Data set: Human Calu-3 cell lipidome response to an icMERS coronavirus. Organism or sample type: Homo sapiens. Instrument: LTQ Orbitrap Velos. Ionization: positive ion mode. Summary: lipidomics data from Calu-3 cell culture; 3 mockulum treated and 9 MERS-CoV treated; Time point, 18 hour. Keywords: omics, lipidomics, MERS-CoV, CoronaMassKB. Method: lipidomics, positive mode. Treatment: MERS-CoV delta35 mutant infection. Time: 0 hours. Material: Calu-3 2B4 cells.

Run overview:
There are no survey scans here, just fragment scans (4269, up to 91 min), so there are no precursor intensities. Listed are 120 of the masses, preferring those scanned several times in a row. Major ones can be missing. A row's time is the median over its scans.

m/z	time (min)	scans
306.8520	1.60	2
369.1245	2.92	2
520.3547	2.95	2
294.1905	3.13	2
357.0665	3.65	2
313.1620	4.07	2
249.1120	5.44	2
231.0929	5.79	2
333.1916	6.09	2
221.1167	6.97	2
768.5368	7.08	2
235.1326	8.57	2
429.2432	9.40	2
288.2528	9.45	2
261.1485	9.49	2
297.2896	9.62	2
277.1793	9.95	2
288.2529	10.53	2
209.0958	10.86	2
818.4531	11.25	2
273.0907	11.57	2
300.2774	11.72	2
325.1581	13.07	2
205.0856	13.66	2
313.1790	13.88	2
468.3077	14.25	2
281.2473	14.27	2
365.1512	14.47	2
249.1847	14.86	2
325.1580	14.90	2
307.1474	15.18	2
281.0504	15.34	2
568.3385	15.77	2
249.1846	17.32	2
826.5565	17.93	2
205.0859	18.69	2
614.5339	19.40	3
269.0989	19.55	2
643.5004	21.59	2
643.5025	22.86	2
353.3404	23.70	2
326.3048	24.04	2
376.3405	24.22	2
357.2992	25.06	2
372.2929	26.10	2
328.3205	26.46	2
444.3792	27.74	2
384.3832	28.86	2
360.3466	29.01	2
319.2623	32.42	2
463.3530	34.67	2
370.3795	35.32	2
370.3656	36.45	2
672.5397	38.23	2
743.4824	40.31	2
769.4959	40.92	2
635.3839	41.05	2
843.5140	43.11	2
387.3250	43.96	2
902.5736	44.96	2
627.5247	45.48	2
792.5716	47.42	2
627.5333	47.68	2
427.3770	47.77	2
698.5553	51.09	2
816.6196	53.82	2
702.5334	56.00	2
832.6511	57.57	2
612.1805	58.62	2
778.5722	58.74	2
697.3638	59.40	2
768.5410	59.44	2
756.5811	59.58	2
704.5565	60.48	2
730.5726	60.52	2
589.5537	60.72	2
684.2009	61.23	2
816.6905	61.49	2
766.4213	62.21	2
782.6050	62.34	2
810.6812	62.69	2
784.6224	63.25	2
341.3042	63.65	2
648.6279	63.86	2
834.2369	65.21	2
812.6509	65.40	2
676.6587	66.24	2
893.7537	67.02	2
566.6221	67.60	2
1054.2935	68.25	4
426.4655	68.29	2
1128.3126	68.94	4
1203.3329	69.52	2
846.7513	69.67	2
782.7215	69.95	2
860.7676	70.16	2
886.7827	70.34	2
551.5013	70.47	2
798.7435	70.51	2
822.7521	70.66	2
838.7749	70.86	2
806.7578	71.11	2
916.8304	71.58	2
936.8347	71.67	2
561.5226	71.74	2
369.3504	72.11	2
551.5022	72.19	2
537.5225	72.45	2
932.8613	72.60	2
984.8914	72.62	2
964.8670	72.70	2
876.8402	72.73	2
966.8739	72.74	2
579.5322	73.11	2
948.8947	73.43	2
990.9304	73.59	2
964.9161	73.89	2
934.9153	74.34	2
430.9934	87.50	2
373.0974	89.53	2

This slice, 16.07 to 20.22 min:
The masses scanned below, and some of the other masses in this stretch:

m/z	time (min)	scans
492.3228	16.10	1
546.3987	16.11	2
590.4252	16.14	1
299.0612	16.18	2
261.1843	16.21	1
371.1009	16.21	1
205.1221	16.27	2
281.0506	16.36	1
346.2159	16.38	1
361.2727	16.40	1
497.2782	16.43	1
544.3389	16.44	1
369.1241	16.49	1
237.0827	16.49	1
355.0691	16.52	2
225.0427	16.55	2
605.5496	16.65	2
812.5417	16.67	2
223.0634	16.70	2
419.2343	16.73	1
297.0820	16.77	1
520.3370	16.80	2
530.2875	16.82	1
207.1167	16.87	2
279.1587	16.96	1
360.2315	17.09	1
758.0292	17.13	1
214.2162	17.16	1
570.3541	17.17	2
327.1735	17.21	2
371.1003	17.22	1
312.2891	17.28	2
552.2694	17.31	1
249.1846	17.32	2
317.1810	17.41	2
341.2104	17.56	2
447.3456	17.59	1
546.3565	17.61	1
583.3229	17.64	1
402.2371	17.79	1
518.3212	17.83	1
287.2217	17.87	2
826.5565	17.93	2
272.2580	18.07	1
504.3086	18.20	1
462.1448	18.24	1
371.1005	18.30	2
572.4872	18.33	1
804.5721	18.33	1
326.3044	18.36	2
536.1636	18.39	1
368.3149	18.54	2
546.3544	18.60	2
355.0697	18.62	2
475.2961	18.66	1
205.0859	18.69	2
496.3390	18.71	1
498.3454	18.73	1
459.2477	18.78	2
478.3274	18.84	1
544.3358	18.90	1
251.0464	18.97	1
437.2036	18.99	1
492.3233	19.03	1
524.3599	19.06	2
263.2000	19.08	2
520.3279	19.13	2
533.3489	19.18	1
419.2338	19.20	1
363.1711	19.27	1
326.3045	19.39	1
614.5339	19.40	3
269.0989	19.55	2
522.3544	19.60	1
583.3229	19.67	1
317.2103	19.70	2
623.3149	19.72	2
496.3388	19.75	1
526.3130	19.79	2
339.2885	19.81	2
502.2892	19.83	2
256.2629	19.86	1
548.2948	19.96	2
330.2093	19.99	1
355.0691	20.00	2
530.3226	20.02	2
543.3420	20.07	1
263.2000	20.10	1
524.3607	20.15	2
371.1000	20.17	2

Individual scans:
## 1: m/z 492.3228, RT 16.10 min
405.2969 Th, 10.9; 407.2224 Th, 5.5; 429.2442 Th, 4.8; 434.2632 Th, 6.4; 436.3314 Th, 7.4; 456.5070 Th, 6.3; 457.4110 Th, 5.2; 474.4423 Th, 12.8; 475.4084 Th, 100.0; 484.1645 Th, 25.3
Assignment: Ion formula probably C28H47NO4P+. Another ion of the same compound would help confirm this. Some main peaks are unassigned, so the spectrum may be mixed.

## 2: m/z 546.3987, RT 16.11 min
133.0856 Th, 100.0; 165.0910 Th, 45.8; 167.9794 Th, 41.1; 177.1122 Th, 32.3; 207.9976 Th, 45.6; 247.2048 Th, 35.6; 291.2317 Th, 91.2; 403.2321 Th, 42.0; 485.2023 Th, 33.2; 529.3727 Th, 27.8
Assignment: Ion C29H56NO8+, likely [M+NH4]+ of C29H52O8; structure open.
Annotated peaks:
  529.3727 C29H53O8+ loss of NH3
  403.2321 C20H35O8+
  291.2317 C19H31O2+
  247.2048 C17H27O+
  165.0910 C10H13O2+
Structure candidates for C29H52O8 [M+NH4]+, most likely first:
  CCCCCCCCCc1ccc(OCCOCCOCCOCCOCCOCCOCCO)cc1, p=20%
  CCCCCCC(C)(C)c1ccc(OCCOCCOCCOCCOCCOCCOCCO)cc1, p=17%
  other, p=63%

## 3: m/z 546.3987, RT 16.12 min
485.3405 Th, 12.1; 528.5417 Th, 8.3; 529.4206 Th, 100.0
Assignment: Composition C29H56NO8+; not identified further. This scan alone may not settle the call. Some main peaks are unassigned, so the spectrum may be mixed.

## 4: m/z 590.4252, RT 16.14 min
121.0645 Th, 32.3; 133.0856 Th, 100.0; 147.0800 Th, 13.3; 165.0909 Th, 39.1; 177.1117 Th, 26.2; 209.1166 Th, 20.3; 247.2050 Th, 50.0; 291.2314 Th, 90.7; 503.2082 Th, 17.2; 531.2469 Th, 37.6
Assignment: Tentatively CCCCCCCCCc1ccc(OCCOCCOCCOCCOCCOCCOCCOCCO)cc1 or a related isomer (C31H56O9, [M+NH4]+).
Annotated peaks:
  291.2314 C19H31O2+
  247.2050 C17H27O+
  209.1166 C12H17O3+
  165.0909 C10H13O2+
  147.0800 C10H11O+
  121.0645 C8H9O+
Structure candidates for C31H56O9 [M+NH4]+, most likely first:
  CCCCCCCCCc1ccc(OCCOCCOCCOCCOCCOCCOCCOCCO)cc1, p=40%
  CCCCCCC(C)(C)c1ccc(OCCOCCOCCOCCOCCOCCOCCOCCO)cc1, p=8%
  CCCCC(CCCC)c1ccc(OCCOCCOCCOCCOCCOCCOCCOCCO)cc1, p=4%
  CCC(C)CCC(CC)c1ccc(OCCOCCOCCOCCOCCOCCOCCOCCO)cc1, p=4%
  other, p=44%

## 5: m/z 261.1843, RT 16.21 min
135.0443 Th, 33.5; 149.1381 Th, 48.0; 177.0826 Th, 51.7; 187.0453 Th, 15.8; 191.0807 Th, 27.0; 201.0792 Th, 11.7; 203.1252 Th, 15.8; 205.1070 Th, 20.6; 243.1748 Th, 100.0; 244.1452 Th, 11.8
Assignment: Ion formula probably C17H25O2+.

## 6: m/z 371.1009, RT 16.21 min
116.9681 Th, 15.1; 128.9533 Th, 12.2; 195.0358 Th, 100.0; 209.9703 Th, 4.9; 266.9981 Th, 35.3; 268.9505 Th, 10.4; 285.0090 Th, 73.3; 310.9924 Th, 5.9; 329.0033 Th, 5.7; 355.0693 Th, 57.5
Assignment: Reads as siloxane background ion.

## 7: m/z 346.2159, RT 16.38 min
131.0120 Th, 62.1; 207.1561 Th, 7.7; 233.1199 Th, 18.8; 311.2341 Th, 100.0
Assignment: Ion formula probably C24H28NO+. This scan alone may not settle the call. Some main peaks are unassigned, so the spectrum may be mixed.

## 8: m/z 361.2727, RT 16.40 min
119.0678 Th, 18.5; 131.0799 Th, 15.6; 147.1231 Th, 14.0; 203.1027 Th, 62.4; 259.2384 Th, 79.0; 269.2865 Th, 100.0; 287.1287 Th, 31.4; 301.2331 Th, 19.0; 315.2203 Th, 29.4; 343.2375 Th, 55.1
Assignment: Ion formula probably C23H37O3+. Some main peaks are unassigned, so the spectrum may be mixed.

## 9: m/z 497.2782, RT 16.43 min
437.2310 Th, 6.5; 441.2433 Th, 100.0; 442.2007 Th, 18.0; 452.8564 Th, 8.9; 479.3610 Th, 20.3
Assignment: Composition C28H43NaO4P+; not identified further. Another ion of the same compound would help confirm this.

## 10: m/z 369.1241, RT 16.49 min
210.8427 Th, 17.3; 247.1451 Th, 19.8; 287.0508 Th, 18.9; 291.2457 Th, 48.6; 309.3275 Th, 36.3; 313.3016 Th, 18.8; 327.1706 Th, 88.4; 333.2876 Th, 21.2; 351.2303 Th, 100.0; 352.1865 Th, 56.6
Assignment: Ion formula probably C21H22O4P+. This scan alone may not settle the call.

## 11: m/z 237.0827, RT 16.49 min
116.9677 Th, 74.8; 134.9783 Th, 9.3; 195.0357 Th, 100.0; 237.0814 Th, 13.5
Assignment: Reads as inorganic or metal-containing ion.

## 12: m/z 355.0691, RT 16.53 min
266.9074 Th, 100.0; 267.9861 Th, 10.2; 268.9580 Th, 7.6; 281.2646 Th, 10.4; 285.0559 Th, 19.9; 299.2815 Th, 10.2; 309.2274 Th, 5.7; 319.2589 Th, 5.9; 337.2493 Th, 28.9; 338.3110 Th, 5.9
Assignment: Reads as siloxane background ion. This scan alone may not settle the call.

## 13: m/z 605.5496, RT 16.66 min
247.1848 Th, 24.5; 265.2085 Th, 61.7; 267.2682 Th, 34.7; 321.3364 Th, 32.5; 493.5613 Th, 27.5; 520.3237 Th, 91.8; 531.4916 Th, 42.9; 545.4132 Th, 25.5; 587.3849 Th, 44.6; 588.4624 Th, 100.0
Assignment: Composition C39H73O4+; not identified further. This scan alone may not settle the call.

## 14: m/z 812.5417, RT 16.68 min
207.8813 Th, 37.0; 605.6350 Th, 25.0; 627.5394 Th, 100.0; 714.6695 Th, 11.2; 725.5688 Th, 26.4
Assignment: Likely the lipid PS 38:4 (C44H78NO10P, [M+H]+).

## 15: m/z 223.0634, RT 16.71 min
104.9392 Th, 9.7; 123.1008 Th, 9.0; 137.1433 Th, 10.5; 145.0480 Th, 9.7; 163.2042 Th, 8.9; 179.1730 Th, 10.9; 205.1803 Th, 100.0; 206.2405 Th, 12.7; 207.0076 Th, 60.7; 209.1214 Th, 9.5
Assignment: Reads as siloxane background ion. This scan alone may not settle the call.

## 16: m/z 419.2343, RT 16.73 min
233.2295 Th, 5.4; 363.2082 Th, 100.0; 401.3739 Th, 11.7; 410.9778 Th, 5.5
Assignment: Ion C24H36O4P+, likely [M+H]+ of C24H35O4P; structure open. This scan alone may not settle the call.
Annotated peaks:
  363.2082 C21H32O3P+ loss of C3H4O
Structure candidates for C24H35O4P [M+H]+, most likely first:
  CC(C)(C)c1ccc(OP(=O)(O)Oc2ccccc2C(C)(C)C)c(C(C)(C)C)c1, p=18%
  CC(C)(C)c1ccc(OP(=O)(O)Oc2ccc(C(C)(C)C)cc2C(C)(C)C)cc1 (in silico), p=4%
  other, p=78%

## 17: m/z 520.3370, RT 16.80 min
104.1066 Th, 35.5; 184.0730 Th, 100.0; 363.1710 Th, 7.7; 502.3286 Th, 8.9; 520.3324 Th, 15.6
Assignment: LPC 18:2, C26H50NO7P, [M+H]+; lysophosphatidylcholine by its class-specific fragments.
Annotated peaks:
  502.3286 C26H49NO6P+ loss of H2O
  184.0730 C5H15NO4P+
  104.1066 C5H14NO+

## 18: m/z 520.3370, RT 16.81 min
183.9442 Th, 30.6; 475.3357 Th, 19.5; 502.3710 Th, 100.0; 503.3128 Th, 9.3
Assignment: Composition C26H51NO7P+; not identified further. This scan alone may not settle the call. Some main peaks are unassigned, so the spectrum may be mixed.

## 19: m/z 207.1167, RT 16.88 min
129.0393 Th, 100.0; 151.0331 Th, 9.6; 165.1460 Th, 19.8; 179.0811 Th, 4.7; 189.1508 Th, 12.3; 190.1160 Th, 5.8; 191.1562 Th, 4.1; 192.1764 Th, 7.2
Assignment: Composition C16H15+; not identified further. This scan alone may not settle the call. Some main peaks are unassigned, so the spectrum may be mixed.

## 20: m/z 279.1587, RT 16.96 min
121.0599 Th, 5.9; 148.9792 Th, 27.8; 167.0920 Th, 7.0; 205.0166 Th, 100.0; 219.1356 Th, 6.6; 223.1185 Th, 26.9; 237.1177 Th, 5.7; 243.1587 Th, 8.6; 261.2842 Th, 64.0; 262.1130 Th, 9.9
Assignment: Composition C16H23O4+; not identified further. This scan alone may not settle the call. Some main peaks are unassigned, so the spectrum may be mixed.

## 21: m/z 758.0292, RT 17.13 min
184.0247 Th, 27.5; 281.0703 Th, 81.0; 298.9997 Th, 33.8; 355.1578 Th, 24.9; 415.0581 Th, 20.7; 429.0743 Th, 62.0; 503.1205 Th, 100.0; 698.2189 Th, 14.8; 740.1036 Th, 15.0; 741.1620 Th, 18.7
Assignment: Reads as siloxane background ion. This scan alone may not settle the call.

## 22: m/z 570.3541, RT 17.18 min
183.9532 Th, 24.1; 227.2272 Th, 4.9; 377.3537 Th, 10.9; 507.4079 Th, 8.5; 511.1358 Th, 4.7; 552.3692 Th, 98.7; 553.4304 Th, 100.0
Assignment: Composition C30H53NO7P+; not identified further. This scan alone may not settle the call. Some main peaks are unassigned, so the spectrum may be mixed.

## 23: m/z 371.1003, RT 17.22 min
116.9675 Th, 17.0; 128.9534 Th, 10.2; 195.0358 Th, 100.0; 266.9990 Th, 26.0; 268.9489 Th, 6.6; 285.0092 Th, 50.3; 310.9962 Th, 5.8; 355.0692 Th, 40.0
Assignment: Reads as siloxane background ion.

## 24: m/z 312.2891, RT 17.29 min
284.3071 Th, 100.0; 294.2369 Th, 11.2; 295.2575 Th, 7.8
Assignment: Composition C19H38NO2+; not identified further. Some main peaks are unassigned, so the spectrum may be mixed.

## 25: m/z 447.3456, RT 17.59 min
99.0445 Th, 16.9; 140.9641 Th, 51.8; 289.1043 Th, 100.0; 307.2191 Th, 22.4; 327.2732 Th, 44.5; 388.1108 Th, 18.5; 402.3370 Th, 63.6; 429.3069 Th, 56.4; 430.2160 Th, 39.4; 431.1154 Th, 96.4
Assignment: Ion formula probably C28H47O4+. Some main peaks are unassigned, so the spectrum may be mixed.

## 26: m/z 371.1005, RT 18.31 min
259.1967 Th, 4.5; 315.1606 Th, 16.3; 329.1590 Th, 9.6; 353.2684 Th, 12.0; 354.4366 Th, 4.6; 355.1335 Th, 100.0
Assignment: Reads as siloxane background ion. This scan alone may not settle the call.

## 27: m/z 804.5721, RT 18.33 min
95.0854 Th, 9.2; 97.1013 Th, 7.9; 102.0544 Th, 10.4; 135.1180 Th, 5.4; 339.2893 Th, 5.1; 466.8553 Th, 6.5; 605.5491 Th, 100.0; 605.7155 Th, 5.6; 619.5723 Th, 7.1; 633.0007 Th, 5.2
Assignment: Composition C43H83NO10P+; not identified further. Class: Glycerophospholipids.
Annotated peaks:
  605.5491 C39H73O4+
  339.2893 C21H39O3+
  97.1013 C7H13+
  95.0854 C7H11+
Structure candidates, most likely first:
  PT(18:0/18:1(9Z)), CCCCCCCCC=CCCCCCCCC(=O)OC(COC(=O)CCCCCCCCCCCCCCCCC)COP(=O)(O)OC(C)C(N)C(=O)O as [M+H]+, p=29%
  CCCCCCCCC=CCCCCCCCC(=O)OC(COC(=O)CCCCCCCCCCCCCCCCC)COP(=O)(O)OCC(NC)C(=O)O as [M+H]+, p=15%
  CCCCCCCCC=CCCCCCCCC(=O)OC(COC(=O)CCCCCCCCCCCCCCCCC)COP(=O)(O)OCCNCC(=O)O as [M+H]+, p=7%
  CCCCCCCCC=CCCCCCCCC(=O)OCC(COP(=O)(O)OCC(N)(CO)CO)OC(=O)CCCCCCCC=CCCCCCCCC as [M+H]+, p=4%
  CCCCCCCCC=CCCCCCCCC(=O)OCC(COP(=O)(O)OCC(C)C(=O)O)OC(=O)CCCCCCCC=CCCCCCCCC as [M+NH4]+, p=4%
  other, p=41%

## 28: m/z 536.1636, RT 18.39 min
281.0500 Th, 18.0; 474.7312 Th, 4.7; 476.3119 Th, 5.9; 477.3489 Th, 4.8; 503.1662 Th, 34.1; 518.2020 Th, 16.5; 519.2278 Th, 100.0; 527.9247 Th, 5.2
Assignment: Reads as siloxane background ion. This scan alone may not settle the call.

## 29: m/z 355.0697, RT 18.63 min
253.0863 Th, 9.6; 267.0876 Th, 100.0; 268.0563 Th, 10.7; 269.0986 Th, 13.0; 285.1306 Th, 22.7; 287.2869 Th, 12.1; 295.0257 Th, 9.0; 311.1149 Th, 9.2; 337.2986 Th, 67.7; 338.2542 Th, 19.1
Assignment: Reads as siloxane background ion. This scan alone may not settle the call.

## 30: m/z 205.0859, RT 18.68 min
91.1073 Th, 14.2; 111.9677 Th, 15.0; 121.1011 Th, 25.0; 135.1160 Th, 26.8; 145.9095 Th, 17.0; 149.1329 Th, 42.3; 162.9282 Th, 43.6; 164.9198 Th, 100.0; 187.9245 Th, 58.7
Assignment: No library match. No confident formula.

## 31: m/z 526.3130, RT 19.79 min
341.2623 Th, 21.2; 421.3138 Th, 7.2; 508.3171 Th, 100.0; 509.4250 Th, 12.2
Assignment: Ion formula probably C24H49NO9P+. This scan alone may not settle the call. Some main peaks are unassigned, so the spectrum may be mixed.

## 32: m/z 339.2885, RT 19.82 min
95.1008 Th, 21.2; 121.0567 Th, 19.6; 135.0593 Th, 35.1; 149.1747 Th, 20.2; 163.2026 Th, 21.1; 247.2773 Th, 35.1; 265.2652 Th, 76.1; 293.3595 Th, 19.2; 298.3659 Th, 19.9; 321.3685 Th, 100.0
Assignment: Composition C21H39O3+; not identified further. This scan alone may not settle the call.

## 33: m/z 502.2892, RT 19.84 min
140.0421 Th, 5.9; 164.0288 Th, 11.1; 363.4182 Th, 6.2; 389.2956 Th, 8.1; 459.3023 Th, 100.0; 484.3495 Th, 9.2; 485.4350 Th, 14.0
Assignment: Composition C23H46NNaO7P+; not identified further. This scan alone may not settle the call. Some main peaks are unassigned, so the spectrum may be mixed.

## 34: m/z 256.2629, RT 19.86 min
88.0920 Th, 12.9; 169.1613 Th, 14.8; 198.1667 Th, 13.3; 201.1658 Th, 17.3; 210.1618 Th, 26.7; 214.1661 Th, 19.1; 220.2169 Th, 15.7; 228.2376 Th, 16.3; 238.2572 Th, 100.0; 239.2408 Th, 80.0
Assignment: Ion formula probably C16H34NO+.

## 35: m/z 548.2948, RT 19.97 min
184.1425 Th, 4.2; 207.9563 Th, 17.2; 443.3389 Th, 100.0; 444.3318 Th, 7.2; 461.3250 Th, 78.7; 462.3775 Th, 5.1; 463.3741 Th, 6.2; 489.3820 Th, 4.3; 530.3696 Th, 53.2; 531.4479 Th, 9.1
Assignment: Composition C24H48NNaO9P+; not identified further. This scan alone may not settle the call. Some main peaks are unassigned, so the spectrum may be mixed.

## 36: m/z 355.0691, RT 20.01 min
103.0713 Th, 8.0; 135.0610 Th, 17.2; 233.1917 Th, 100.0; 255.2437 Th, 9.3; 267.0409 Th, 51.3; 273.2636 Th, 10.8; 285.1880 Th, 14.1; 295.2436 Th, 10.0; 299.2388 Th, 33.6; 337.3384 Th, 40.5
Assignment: Reads as siloxane background ion. This scan alone may not settle the call.

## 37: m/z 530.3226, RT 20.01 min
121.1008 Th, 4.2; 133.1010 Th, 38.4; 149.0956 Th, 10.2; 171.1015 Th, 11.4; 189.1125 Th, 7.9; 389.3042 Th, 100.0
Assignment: lysophosphatidylethanolamine; LPE 22:4; C27H48NO7P; [M+H]+. Double-bond position and branching are not determined.
Annotated peaks:
  389.3042 C25H41O3+
  189.1125 C9H17O4+
  171.1015 C9H15O3+
  149.0956 C10H13O+
  133.1010 C10H13+
  121.1008 C9H13+

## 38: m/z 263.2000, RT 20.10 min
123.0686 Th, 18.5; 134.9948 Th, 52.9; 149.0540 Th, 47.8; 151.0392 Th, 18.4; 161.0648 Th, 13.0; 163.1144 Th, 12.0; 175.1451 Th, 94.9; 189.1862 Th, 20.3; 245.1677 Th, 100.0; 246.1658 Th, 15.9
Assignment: Composition C17H27O2+; not identified further. This scan alone may not settle the call. Some main peaks are unassigned, so the spectrum may be mixed.

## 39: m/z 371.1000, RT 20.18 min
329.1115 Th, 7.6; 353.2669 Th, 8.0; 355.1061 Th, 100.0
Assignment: Reads as siloxane background ion. This scan alone may not settle the call.

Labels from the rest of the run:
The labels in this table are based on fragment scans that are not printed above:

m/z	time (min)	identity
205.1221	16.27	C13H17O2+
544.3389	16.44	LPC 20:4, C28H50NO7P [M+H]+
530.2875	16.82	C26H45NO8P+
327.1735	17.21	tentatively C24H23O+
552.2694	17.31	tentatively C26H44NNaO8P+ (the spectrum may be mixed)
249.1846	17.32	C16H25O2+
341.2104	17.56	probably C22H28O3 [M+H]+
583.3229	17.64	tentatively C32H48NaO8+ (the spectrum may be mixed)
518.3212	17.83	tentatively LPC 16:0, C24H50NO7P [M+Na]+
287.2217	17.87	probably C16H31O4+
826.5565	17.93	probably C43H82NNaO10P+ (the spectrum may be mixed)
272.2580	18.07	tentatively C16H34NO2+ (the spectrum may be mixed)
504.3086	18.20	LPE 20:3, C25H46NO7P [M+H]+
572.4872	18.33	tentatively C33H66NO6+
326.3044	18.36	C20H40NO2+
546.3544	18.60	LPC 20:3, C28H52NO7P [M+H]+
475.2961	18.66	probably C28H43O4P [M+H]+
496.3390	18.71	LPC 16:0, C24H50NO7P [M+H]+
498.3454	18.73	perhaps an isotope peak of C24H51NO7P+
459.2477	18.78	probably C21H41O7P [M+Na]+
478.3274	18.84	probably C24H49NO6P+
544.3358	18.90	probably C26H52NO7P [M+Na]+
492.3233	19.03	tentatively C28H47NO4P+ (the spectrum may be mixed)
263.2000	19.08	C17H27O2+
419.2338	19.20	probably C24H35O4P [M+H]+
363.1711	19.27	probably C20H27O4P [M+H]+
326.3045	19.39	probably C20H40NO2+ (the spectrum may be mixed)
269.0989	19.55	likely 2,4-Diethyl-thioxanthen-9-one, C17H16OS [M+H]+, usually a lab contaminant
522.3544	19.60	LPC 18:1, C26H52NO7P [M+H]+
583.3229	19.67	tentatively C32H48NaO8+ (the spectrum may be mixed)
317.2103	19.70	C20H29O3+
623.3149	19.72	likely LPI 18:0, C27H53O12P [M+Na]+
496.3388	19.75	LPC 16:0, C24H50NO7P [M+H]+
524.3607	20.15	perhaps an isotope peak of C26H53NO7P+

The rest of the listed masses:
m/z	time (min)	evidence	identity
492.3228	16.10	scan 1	tentatively C28H47NO4P+ (the spectrum may be mixed)
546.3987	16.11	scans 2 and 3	probably C29H52O8 [M+NH4]+
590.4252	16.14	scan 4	tentatively CCCCCCCCCc1ccc(OCCOCCOCCOCCOCCOCCOCCOCCO)cc1 or an isomer, C31H56O9 [M+NH4]+, usually a lab contaminant
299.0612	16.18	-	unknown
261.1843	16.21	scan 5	tentatively C17H25O2+
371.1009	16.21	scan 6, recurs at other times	probably a siloxane background ion (perhaps background, or a peak's tail)
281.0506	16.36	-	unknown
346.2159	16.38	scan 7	tentatively C24H28NO+ (the spectrum may be mixed)
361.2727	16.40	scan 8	tentatively C23H37O3+ (the spectrum may be mixed)
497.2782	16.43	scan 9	probably C28H43NaO4P+
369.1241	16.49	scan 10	tentatively C21H22O4P+
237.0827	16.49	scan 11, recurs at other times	probably an inorganic or metal-containing ion (perhaps background, or a peak's tail)
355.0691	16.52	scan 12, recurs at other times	probably a siloxane background ion (perhaps background, or a peak's tail)
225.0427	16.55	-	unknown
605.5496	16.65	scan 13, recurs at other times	probably C39H73O4+ (perhaps background, or a peak's tail)
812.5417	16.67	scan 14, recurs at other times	likely PS 38:4, C44H78NO10P [M+H]+ (perhaps background, or a peak's tail)
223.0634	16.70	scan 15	probably a siloxane background ion
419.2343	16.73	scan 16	probably C24H35O4P [M+H]+
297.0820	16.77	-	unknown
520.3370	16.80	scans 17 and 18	LPC 18:2, C26H50NO7P [M+H]+
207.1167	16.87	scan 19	probably C16H15+ (the spectrum may be mixed)
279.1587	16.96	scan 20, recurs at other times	probably C16H23O4+ (the spectrum may be mixed) (perhaps background, or a peak's tail)
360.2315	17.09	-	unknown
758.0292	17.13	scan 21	probably a siloxane background ion
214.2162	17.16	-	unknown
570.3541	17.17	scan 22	probably C30H53NO7P+ (the spectrum may be mixed)
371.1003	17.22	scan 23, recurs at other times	probably a siloxane background ion (perhaps background, or a peak's tail)
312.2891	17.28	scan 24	probably C19H38NO2+ (the spectrum may be mixed)
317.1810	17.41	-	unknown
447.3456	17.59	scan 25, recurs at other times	tentatively C28H47O4+ (the spectrum may be mixed) (perhaps background, or a peak's tail)
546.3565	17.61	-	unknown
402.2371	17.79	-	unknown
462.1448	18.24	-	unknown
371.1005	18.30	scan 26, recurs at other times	probably a siloxane background ion (perhaps background, or a peak's tail)
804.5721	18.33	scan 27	C43H83NO10P+
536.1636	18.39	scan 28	probably a siloxane background ion
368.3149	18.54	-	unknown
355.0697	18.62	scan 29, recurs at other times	probably a siloxane background ion (perhaps background, or a peak's tail)
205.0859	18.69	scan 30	unknown
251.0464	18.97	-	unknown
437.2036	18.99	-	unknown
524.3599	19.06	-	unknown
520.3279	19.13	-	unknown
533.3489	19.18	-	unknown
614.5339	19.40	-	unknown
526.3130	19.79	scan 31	tentatively C24H49NO9P+ (the spectrum may be mixed)
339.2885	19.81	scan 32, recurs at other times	probably C21H39O3+ (perhaps background, or a peak's tail)
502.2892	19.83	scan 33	probably C23H46NNaO7P+ (the spectrum may be mixed)
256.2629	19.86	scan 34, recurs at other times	tentatively C16H34NO+ (perhaps background, or a peak's tail)
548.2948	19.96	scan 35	probably C24H48NNaO9P+ (the spectrum may be mixed)
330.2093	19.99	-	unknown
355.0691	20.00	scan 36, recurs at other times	probably a siloxane background ion (perhaps background, or a peak's tail)
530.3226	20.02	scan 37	LPE 22:4, C27H48NO7P [M+H]+
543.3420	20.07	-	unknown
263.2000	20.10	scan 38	probably C17H27O2+ (the spectrum may be mixed)
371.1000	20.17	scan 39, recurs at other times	probably a siloxane background ion (perhaps background, or a peak's tail)